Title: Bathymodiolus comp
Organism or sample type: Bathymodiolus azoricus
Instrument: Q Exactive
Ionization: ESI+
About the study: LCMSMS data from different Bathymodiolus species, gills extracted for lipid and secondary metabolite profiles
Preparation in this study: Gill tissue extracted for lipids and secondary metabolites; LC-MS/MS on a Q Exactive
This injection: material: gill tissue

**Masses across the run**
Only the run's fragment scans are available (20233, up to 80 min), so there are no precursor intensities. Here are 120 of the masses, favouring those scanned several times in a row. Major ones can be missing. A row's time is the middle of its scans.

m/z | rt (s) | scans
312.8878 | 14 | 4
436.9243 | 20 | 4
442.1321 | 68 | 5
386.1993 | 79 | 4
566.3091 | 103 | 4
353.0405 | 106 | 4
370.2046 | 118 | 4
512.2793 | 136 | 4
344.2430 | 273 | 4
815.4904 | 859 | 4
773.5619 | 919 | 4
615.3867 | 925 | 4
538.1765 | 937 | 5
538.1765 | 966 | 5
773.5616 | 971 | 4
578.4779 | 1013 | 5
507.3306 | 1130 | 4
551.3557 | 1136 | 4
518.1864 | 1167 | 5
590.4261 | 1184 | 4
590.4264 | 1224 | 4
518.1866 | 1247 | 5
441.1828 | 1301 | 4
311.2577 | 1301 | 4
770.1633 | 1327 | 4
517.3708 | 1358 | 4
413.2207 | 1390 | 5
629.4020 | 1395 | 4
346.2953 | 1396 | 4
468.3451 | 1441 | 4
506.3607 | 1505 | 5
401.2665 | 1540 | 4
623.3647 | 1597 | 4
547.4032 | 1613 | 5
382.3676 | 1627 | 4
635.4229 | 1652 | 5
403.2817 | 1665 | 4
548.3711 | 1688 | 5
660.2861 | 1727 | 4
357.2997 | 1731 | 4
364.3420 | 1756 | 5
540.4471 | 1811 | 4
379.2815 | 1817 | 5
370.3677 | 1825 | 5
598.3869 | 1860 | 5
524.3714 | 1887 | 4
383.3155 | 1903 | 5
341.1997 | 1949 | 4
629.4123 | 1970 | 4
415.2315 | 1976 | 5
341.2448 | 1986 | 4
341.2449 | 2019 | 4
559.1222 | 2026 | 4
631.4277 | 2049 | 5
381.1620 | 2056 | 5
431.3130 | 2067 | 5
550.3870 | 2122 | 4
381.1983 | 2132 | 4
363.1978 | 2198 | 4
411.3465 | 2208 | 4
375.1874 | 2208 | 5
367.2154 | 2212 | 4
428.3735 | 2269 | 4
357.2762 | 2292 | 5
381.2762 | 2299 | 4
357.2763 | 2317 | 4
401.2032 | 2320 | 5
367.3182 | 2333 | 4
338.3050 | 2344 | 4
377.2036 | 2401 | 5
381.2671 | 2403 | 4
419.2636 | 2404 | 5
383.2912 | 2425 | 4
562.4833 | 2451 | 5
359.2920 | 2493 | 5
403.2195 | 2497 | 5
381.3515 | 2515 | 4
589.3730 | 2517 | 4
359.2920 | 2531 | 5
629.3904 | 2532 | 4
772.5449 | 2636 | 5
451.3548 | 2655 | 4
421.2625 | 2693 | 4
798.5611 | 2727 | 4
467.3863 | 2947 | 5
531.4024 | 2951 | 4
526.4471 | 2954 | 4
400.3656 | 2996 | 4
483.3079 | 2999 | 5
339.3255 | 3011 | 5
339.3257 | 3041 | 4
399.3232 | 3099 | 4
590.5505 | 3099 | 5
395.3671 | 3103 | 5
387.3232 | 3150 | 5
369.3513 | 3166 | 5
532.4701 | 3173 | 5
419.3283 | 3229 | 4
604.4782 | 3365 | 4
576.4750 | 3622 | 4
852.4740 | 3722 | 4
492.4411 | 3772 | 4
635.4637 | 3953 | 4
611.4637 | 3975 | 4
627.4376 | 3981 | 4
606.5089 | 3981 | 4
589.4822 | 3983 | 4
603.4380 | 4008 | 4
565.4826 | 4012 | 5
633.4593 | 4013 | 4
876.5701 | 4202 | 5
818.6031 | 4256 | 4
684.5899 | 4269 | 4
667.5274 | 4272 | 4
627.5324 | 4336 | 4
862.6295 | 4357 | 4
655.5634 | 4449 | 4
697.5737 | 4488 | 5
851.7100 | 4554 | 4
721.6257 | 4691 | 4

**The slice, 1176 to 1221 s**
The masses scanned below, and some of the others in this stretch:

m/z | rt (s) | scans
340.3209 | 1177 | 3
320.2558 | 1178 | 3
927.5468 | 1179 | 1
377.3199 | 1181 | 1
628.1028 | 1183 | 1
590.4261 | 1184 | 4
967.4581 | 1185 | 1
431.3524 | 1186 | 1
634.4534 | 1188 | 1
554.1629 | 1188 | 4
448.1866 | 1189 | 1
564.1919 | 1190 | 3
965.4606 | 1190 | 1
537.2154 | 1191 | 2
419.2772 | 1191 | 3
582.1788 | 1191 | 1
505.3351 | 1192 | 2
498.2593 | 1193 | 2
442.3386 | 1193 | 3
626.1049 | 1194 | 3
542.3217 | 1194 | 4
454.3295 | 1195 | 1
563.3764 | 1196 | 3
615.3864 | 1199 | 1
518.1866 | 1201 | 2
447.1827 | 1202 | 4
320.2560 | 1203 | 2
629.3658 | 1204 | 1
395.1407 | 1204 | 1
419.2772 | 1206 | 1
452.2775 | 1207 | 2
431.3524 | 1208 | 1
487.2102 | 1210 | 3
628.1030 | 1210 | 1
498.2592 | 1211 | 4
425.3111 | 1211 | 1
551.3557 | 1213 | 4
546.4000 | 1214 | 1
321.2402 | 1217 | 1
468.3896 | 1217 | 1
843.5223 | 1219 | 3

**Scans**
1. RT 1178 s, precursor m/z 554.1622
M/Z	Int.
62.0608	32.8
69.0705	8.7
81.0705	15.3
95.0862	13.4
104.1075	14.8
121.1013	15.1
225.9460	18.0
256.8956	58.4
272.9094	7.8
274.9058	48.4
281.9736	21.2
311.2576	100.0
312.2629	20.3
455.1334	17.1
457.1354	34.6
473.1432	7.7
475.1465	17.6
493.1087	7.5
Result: Low-mass fragments fit 121.1013 C9H13+, 104.1075 C5H14NO+, 95.0862 C7H11+, 81.0705 C6H9+, 69.0705 C5H9+, 62.0608 C2H8NO+.

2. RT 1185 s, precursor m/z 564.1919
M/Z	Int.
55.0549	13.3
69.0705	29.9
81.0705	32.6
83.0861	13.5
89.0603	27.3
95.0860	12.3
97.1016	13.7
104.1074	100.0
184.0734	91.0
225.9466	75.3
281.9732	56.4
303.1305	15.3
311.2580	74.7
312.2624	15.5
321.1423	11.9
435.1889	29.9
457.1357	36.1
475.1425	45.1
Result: Low-mass fragments fit 104.1074 C5H14NO+, 97.1016 C7H13+, 95.0860 C7H11+, 89.0603 C4H9O2+, 83.0861 C6H11+, 81.0705 C6H9+, 69.0705 C5H9+, 55.0549 C4H7+. Commonly read as 104.1074 (choline), 89.0603 (polyethylene glycol unit), though other structures fit.

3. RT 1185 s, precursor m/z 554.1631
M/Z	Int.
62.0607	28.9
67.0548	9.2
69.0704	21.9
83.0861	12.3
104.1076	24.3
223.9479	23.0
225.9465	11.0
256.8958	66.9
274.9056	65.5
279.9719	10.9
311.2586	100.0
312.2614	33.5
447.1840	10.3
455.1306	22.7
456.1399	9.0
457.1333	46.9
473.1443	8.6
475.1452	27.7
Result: Low-mass fragments fit 104.1076 C5H14NO+, 83.0861 C6H11+, 69.0704 C5H9+, 67.0548 C5H7+, 62.0607 C2H8NO+. Commonly read as 104.1076 (choline), though other structures fit.

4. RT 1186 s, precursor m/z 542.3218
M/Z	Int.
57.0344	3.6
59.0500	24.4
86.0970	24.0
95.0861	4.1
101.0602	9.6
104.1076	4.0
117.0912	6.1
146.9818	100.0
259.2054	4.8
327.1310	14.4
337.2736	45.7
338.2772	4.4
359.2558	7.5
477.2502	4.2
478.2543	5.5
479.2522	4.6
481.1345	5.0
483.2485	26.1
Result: C26H50NNaO7P+; most likely C26H50NO7P as [M+Na]+. No structure assigned. Likely class: Glycerophospholipids.
Peak assignments:
  59.0500: C3H7O+
  86.0970: C5H12N+
  95.0861: C7H11+
  101.0602: C5H9O2+
  104.1076: C5H14NO+
  117.0912: C6H13O2+
  146.9818: C2H5NaO4P+
  259.2054: C18H27O+
  337.2736: C21H37O3+
  359.2558: C21H36NaO3+ (loss of C5H14NO4P)
  483.2485: C23H41NaO7P+ (loss of C3H9N)

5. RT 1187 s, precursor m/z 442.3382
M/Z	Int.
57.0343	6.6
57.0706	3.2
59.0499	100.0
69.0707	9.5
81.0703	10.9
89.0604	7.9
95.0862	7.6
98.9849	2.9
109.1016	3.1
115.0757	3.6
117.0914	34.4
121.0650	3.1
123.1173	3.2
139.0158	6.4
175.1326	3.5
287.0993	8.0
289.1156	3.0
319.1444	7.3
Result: [M+NH4]+ of C21H44O8; probably PPG (7), CC(O)COC(C)COC(C)COC(C)COC(C)COC(C)COC(C)CO or a near isomer. Likely class: Organooxygen compounds.
Peak assignments:
  57.0343: C3H5O+
  59.0499: C3H7O+
  69.0707: C5H9+
  81.0703: C6H9+
  89.0604: C4H9O2+
  95.0862: C7H11+
  117.0914: C6H13O2+
Candidates for C21H44O8 [M+NH4]+, with the chance of each:
  PPG (7), CC(O)COC(C)COC(C)COC(C)COC(C)COC(C)COC(C)CO, p=0.32
  CC(O)COCC(C)OCC(C)OCC(C)OCC(C)OCC(C)OCC(C)O, p=0.06
  not listed, p=0.62

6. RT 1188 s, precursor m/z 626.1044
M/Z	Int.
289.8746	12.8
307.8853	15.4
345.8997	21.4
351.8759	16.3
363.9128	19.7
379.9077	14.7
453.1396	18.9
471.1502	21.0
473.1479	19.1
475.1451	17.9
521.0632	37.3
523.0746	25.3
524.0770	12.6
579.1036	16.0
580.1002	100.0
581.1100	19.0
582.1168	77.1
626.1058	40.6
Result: Neutral losses: CO2 to 582.1168, CH2O2 to 580.1002.

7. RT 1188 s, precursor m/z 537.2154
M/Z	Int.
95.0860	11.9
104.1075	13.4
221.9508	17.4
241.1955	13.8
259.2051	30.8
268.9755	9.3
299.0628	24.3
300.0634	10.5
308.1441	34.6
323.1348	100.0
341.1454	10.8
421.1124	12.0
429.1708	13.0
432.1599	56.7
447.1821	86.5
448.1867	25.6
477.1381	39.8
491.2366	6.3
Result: Low-mass fragments fit 104.1075 C5H14NO+, 95.0860 C7H11+.

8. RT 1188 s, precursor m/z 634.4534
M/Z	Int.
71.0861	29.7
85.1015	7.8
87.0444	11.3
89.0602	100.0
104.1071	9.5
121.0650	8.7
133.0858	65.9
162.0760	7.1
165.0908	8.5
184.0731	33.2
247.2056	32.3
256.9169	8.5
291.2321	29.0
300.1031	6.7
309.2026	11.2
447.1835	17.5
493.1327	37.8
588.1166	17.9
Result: Low-mass fragments fit 121.0650 C8H9O+, 104.1071 C5H14NO+, 89.0602 C4H9O2+, 87.0444 C4H7O2+, 85.1015 C6H13+, 71.0861 C5H11+. Commonly read as 89.0602 (polyethylene glycol unit), though other structures fit.

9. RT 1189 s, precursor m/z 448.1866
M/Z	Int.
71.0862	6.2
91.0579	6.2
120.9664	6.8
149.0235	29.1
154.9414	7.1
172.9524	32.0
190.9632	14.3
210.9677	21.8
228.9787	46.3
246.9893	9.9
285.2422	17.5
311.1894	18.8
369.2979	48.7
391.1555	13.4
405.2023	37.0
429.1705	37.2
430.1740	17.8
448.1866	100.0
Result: Low-mass fragments fit 71.0862 C5H11+.

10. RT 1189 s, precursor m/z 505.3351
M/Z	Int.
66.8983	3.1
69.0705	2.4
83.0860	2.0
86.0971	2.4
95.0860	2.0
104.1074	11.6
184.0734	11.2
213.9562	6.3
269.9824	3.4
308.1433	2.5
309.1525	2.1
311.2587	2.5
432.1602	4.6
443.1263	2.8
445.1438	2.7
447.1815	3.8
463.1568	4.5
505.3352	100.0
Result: Low-mass fragments fit 104.1074 C5H14NO+, 95.0860 C7H11+, 86.0971 C5H12N+, 83.0860 C6H11+, 69.0705 C5H9+. Commonly read as 104.1074 (choline), though other structures fit.

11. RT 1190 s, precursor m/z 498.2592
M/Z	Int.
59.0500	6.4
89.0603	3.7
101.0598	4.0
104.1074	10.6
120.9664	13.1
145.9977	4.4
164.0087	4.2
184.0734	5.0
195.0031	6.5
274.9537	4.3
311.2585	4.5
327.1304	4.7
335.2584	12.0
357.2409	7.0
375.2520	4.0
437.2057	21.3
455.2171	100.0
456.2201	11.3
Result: Probably LPE 18:3, C23H42NO7P, as [M+Na]+.
Peak assignments:
  59.0500: C3H7O+
  101.0598: C5H9O2+
  104.1074: C5H14NO+
  145.9977: C2H6NNaO3P+
  164.0087: C2H8NNaO4P+
  195.0031: C3H9NaO6P+
  311.2585: C19H35O3+ (loss of C4H7NNaO4P)
  335.2584: C21H35O3+ (loss of C2H7NNaO4P)
  357.2409: C21H34NaO3+ (loss of C2H8NO4P)
  455.2171: C21H37NaO7P+ (loss of C2H5N)

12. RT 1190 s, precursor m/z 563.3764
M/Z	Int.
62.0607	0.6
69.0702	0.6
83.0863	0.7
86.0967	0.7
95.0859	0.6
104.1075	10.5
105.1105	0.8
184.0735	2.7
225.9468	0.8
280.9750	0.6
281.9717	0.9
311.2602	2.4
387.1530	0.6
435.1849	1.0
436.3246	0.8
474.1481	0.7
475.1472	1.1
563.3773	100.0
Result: Ion formula C27H56NaO10+; adduct and structure open. This ion alone may not settle the call.

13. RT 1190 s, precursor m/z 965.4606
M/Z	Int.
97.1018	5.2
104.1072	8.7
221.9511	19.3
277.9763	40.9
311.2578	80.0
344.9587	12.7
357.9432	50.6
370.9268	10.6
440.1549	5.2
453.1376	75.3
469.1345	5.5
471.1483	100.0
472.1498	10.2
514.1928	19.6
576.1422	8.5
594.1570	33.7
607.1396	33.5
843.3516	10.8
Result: Low-mass fragments fit 104.1072 C5H14NO+, 97.1018 C7H13+.

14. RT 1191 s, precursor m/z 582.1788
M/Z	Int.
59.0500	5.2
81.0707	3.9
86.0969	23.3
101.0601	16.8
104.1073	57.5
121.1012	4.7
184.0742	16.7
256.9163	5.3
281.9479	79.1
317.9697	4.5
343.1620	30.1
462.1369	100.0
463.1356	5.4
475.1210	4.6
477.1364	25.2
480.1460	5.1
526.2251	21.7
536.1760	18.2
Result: Neutral losses: CH2O2 to 536.1760. Low-mass fragments fit 104.1073 C5H14NO+, 101.0601 C5H9O2+, 86.0969 C5H12N+. Commonly read as 104.1073 (choline), though other structures fit.

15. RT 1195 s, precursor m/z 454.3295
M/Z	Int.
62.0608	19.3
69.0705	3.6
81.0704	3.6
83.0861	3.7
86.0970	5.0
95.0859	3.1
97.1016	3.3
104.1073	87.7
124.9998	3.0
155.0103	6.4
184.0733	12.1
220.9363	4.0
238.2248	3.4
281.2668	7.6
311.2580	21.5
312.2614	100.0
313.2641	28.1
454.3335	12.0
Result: Tentative composition C22H49NO6P+. Likely class: Glycerophospholipids.
Peak assignments:
  62.0608: C2H8NO+
  86.0970: C5H12N+
  104.1073: C5H14NO+
  155.0103: C3H8O5P+
  184.0733: C5H15NO4P+
  311.2580: C19H35O3+
  454.3335: C22H49NO6P+ precursor

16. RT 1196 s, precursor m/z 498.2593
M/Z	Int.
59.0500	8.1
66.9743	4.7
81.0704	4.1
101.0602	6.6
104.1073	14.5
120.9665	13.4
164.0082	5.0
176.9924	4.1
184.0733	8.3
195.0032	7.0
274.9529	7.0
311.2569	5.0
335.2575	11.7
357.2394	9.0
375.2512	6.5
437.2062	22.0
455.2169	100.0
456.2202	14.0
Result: Ion formula C23H42NNaO7P+; adduct and structure open. Likely class: Glycerophospholipids.
Peak assignments:
  59.0500: C3H7O+
  81.0704: C6H9+
  101.0602: C5H9O2+
  104.1073: C5H14NO+
  164.0082: C2H8NNaO4P+
  176.9924: C3H7NaO5P+
  195.0032: C3H9NaO6P+
  311.2569: C17H36NaO3+ (loss of C6H6NO4P)
  335.2575: C19H36NaO3+ (loss of C4H6NO4P)
  375.2512: C21H36NaO4+ (loss of C2H6NO3P)
  437.2062: C21H35NaO6P+ (loss of C2H7NO)
  455.2169: C21H37NaO7P+ (loss of C2H5N)

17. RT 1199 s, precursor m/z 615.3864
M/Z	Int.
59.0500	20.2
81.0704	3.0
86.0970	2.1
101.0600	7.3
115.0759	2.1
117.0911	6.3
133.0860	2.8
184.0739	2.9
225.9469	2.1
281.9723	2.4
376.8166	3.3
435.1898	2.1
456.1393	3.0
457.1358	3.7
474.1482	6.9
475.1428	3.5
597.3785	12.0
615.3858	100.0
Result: Neutral losses: H2O to 597.3785. Low-mass fragments fit 133.0860 C6H13O3+, 117.0911 C6H13O2+, 115.0759 C6H11O2+, 101.0600 C5H9O2+, 86.0970 C5H12N+, 81.0704 C6H9+.

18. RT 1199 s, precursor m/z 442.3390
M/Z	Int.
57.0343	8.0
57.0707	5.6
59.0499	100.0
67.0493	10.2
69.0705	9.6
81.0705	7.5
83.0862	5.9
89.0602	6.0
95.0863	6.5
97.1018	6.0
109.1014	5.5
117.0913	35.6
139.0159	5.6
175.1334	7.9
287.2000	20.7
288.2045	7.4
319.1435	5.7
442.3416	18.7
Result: [M+NH4]+ of C21H44O8; probably PPG (7), CC(O)COC(C)COC(C)COC(C)COC(C)COC(C)COC(C)CO or a near isomer. Likely class: Organooxygen compounds.
Peak assignments:
  57.0343: C3H5O+
  57.0707: C4H9+
  59.0499: C3H7O+
  69.0705: C5H9+
  81.0705: C6H9+
  83.0862: C6H11+
  89.0602: C4H9O2+
  95.0863: C7H11+
  97.1018: C7H13+
  109.1014: C8H13+
  117.0913: C6H13O2+
  175.1334: C9H19O3+
  442.3416: C21H48NO8+ precursor
Candidates for C21H44O8 [M+NH4]+, with the chance of each:
  PPG (7), CC(O)COC(C)COC(C)COC(C)COC(C)COC(C)COC(C)CO, p=0.32
  CC(O)COCC(C)OCC(C)OCC(C)OCC(C)OCC(C)OCC(C)O, p=0.06
  not listed, p=0.62

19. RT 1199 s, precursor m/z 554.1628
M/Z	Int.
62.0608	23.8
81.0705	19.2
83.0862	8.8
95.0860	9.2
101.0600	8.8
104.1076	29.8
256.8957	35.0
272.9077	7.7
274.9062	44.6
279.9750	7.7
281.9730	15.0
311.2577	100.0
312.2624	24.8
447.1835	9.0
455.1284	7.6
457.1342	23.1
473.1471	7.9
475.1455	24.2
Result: Low-mass fragments fit 104.1076 C5H14NO+, 101.0600 C5H9O2+, 95.0860 C7H11+, 83.0862 C6H11+, 81.0705 C6H9+. Commonly read as 104.1076 (choline), though other structures fit.

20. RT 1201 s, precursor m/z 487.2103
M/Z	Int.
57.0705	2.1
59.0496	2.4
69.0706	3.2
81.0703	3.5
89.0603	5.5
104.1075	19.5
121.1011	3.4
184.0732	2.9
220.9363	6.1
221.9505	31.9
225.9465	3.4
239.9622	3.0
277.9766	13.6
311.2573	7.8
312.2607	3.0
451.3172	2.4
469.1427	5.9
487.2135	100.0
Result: Low-mass fragments fit 121.1011 C9H13+, 104.1075 C5H14NO+, 89.0603 C4H9O2+, 81.0703 C6H9+, 69.0706 C5H9+, 59.0496 C3H7O+, 57.0705 C4H9+. Commonly read as 104.1075 (choline), 89.0603 (polyethylene glycol unit), though other structures fit.

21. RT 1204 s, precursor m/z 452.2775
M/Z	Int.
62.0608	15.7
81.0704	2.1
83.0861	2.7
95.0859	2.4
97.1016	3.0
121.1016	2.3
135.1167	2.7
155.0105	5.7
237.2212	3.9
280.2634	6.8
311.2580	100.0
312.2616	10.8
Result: Fragments are those of a lysophosphatidylethanolamine. Mass fits LPE 16:1, C21H42NO7P, as [M+H]+.
Peak assignments:
  62.0608: C2H8NO+
  155.0105: C3H8O5P+
  280.2634: C18H34NO+ (loss of C3H9O6P)
  311.2580: C19H35O3+ (loss of C2H8NO4P)

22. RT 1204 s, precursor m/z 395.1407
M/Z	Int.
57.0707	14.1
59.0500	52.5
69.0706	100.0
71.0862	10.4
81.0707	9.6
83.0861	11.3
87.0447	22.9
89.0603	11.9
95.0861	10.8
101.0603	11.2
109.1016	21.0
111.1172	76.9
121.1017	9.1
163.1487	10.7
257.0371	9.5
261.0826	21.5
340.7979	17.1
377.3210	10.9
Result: Low-mass fragments fit 163.1487 C12H19+, 121.1017 C9H13+, 111.1172 C8H15+, 109.1016 C8H13+, 101.0603 C5H9O2+, 95.0861 C7H11+, 89.0603 C4H9O2+, 87.0447 C4H7O2+, 83.0861 C6H11+, 81.0707 C6H9+, 71.0862 C5H11+, 69.0706 C5H9+.

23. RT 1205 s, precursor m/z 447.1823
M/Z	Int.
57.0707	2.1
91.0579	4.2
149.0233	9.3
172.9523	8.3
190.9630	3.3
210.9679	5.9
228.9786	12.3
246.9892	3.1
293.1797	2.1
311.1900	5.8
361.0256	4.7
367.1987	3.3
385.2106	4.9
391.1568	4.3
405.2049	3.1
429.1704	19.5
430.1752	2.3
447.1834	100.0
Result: Tentative formulas, best first: C22H32NaO6S+ 0.21.

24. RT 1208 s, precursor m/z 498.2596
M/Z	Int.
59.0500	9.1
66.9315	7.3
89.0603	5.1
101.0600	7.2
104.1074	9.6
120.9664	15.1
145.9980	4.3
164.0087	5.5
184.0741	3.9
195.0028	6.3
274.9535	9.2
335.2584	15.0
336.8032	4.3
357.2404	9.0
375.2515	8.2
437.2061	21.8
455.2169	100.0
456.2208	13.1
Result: [M+Na]+ of LPE 18:3, C23H42NO7P.
Peak assignments:
  59.0500: C3H7O+
  89.0603: C4H9O2+
  101.0600: C5H9O2+
  104.1074: C5H14NO+
  145.9980: C2H6NNaO3P+
  164.0087: C2H8NNaO4P+
  195.0028: C3H9NaO6P+
  335.2584: C21H35O3+ (loss of C2H7NNaO4P)
  357.2404: C21H34NaO3+ (loss of C2H8NO4P)
  375.2515: C21H36NaO4+ (loss of C2H6NO3P)
  437.2061: C21H35NaO6P+ (loss of C2H7NO)
  455.2169: C21H37NaO7P+ (loss of C2H5N)

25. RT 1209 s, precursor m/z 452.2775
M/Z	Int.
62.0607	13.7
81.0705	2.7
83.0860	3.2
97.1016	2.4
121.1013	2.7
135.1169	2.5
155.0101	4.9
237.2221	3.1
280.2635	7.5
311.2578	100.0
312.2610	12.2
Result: Lipid: LPE 16:1 (C21H42NO7P, [M+H]+). The chain is known only by its carbons and double bonds.
Peak assignments:
  62.0607: C2H8NO+
  155.0101: C3H8O5P+
  280.2635: C18H34NO+ (loss of C3H9O6P)
  311.2578: C19H35O3+ (loss of C2H8NO4P)

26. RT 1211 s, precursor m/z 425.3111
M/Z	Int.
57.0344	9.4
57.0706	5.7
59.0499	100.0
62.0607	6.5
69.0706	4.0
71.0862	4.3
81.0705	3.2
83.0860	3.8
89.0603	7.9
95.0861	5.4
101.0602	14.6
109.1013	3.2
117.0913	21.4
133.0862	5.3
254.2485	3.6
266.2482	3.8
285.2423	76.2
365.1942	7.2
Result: PPG (7), CC(O)COC(C)COC(C)COC(C)COC(C)COC(C)COC(C)CO or a close isomer (C21H44O8, [M+H]+). Likely class: Organooxygen compounds.
Peak assignments:
  57.0344: C3H5O+
  57.0706: C4H9+
  59.0499: C3H7O+
  71.0862: C5H11+
  89.0603: C4H9O2+
  95.0861: C7H11+
  101.0602: C5H9O2+
  117.0913: C6H13O2+
  133.0862: C6H13O3+
Candidates for C21H44O8 [M+H]+, with the chance of each:
  PPG (7), CC(O)COC(C)COC(C)COC(C)COC(C)COC(C)COC(C)CO, p=0.27
  CC(O)COCC(C)OCC(C)OCC(C)OCC(C)OCC(C)OCC(C)O, p=0.06
  not listed, p=0.67

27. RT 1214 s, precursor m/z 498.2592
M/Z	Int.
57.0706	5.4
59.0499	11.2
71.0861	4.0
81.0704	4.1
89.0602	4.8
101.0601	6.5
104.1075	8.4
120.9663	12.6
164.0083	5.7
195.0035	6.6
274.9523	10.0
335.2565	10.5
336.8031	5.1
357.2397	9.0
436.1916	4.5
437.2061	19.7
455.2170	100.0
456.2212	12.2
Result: [M+Na]+ of LPE 18:3, C23H42NO7P.
Peak assignments:
  57.0706: C4H9+
  59.0499: C3H7O+
  81.0704: C6H9+
  89.0602: C4H9O2+
  101.0601: C5H9O2+
  104.1075: C5H14NO+
  164.0083: C2H8NNaO4P+
  195.0035: C3H9NaO6P+
  335.2565: C19H36NaO3+ (loss of C4H6NO4P)
  357.2397: C21H34NaO3+ (loss of C2H8NO4P)
  437.2061: C21H35NaO6P+ (loss of C2H7NO)
  455.2170: C21H37NaO7P+ (loss of C2H5N)

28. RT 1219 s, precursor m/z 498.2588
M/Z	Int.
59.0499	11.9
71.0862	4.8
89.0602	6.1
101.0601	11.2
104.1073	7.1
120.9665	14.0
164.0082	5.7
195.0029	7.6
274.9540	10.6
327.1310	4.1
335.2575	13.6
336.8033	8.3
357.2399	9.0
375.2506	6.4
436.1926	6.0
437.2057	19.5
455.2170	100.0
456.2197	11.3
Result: [M+Na]+ of LPE 18:3, C23H42NO7P.
Peak assignments:
  59.0499: C3H7O+
  71.0862: C5H11+
  89.0602: C4H9O2+
  101.0601: C5H9O2+
  104.1073: C5H14NO+
  164.0082: C2H8NNaO4P+
  195.0029: C3H9NaO6P+
  335.2575: C19H36NaO3+ (loss of C4H6NO4P)
  357.2399: C21H34NaO3+ (loss of C2H8NO4P)
  375.2506: C21H36NaO4+ (loss of C2H6NO3P)
  455.2170: C21H37NaO7P+ (loss of C2H5N)

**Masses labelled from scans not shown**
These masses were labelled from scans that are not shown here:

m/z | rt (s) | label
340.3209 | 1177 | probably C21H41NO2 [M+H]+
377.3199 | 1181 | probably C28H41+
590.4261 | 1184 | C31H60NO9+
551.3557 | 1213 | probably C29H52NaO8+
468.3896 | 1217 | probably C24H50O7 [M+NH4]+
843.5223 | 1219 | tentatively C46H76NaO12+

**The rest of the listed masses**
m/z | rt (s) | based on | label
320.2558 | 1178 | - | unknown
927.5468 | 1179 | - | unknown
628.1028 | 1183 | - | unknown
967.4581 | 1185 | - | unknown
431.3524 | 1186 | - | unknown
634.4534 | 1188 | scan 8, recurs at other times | unknown (perhaps background, or a peak's tail)
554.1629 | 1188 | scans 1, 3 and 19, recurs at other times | unknown (perhaps background, or a peak's tail)
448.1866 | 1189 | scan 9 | unknown
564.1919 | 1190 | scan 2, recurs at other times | unknown (perhaps background, or a peak's tail)
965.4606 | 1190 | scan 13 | unknown
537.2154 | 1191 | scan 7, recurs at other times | unknown (perhaps background, or a peak's tail)
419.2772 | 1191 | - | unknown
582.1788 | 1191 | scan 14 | unknown
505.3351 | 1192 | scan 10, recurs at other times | unknown (perhaps background, or a peak's tail)
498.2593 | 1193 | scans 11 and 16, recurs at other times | likely LPE 18:3, C23H42NO7P [M+Na]+ (perhaps background, or a peak's tail)
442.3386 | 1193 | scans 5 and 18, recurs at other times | likely PPG (7) or an isomer, C21H44O8 [M+NH4]+, usually a lab contaminant (perhaps background, or a peak's tail)
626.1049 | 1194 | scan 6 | unknown
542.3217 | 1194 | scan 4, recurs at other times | probably C26H50NO7P [M+Na]+ (perhaps background, or a peak's tail)
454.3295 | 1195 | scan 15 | tentatively C22H49NO6P+
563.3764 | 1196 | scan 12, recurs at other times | probably C27H56NaO10+ (perhaps background, or a peak's tail)
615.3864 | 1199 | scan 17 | unknown
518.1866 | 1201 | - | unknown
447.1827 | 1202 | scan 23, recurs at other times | unknown (perhaps background, or a peak's tail)
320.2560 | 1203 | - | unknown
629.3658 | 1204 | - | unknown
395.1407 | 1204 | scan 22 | unknown
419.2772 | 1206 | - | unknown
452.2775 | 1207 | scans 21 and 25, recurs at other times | LPE 16:1, C21H42NO7P [M+H]+ (perhaps background, or a peak's tail)
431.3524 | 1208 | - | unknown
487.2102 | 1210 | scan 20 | unknown
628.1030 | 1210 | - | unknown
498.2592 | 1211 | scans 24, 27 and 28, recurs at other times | LPE 18:3, C23H42NO7P [M+Na]+ (perhaps background, or a peak's tail)
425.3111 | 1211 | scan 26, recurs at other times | PPG (7) or an isomer, C21H44O8 [M+H]+, usually a lab contaminant (perhaps background, or a peak's tail)
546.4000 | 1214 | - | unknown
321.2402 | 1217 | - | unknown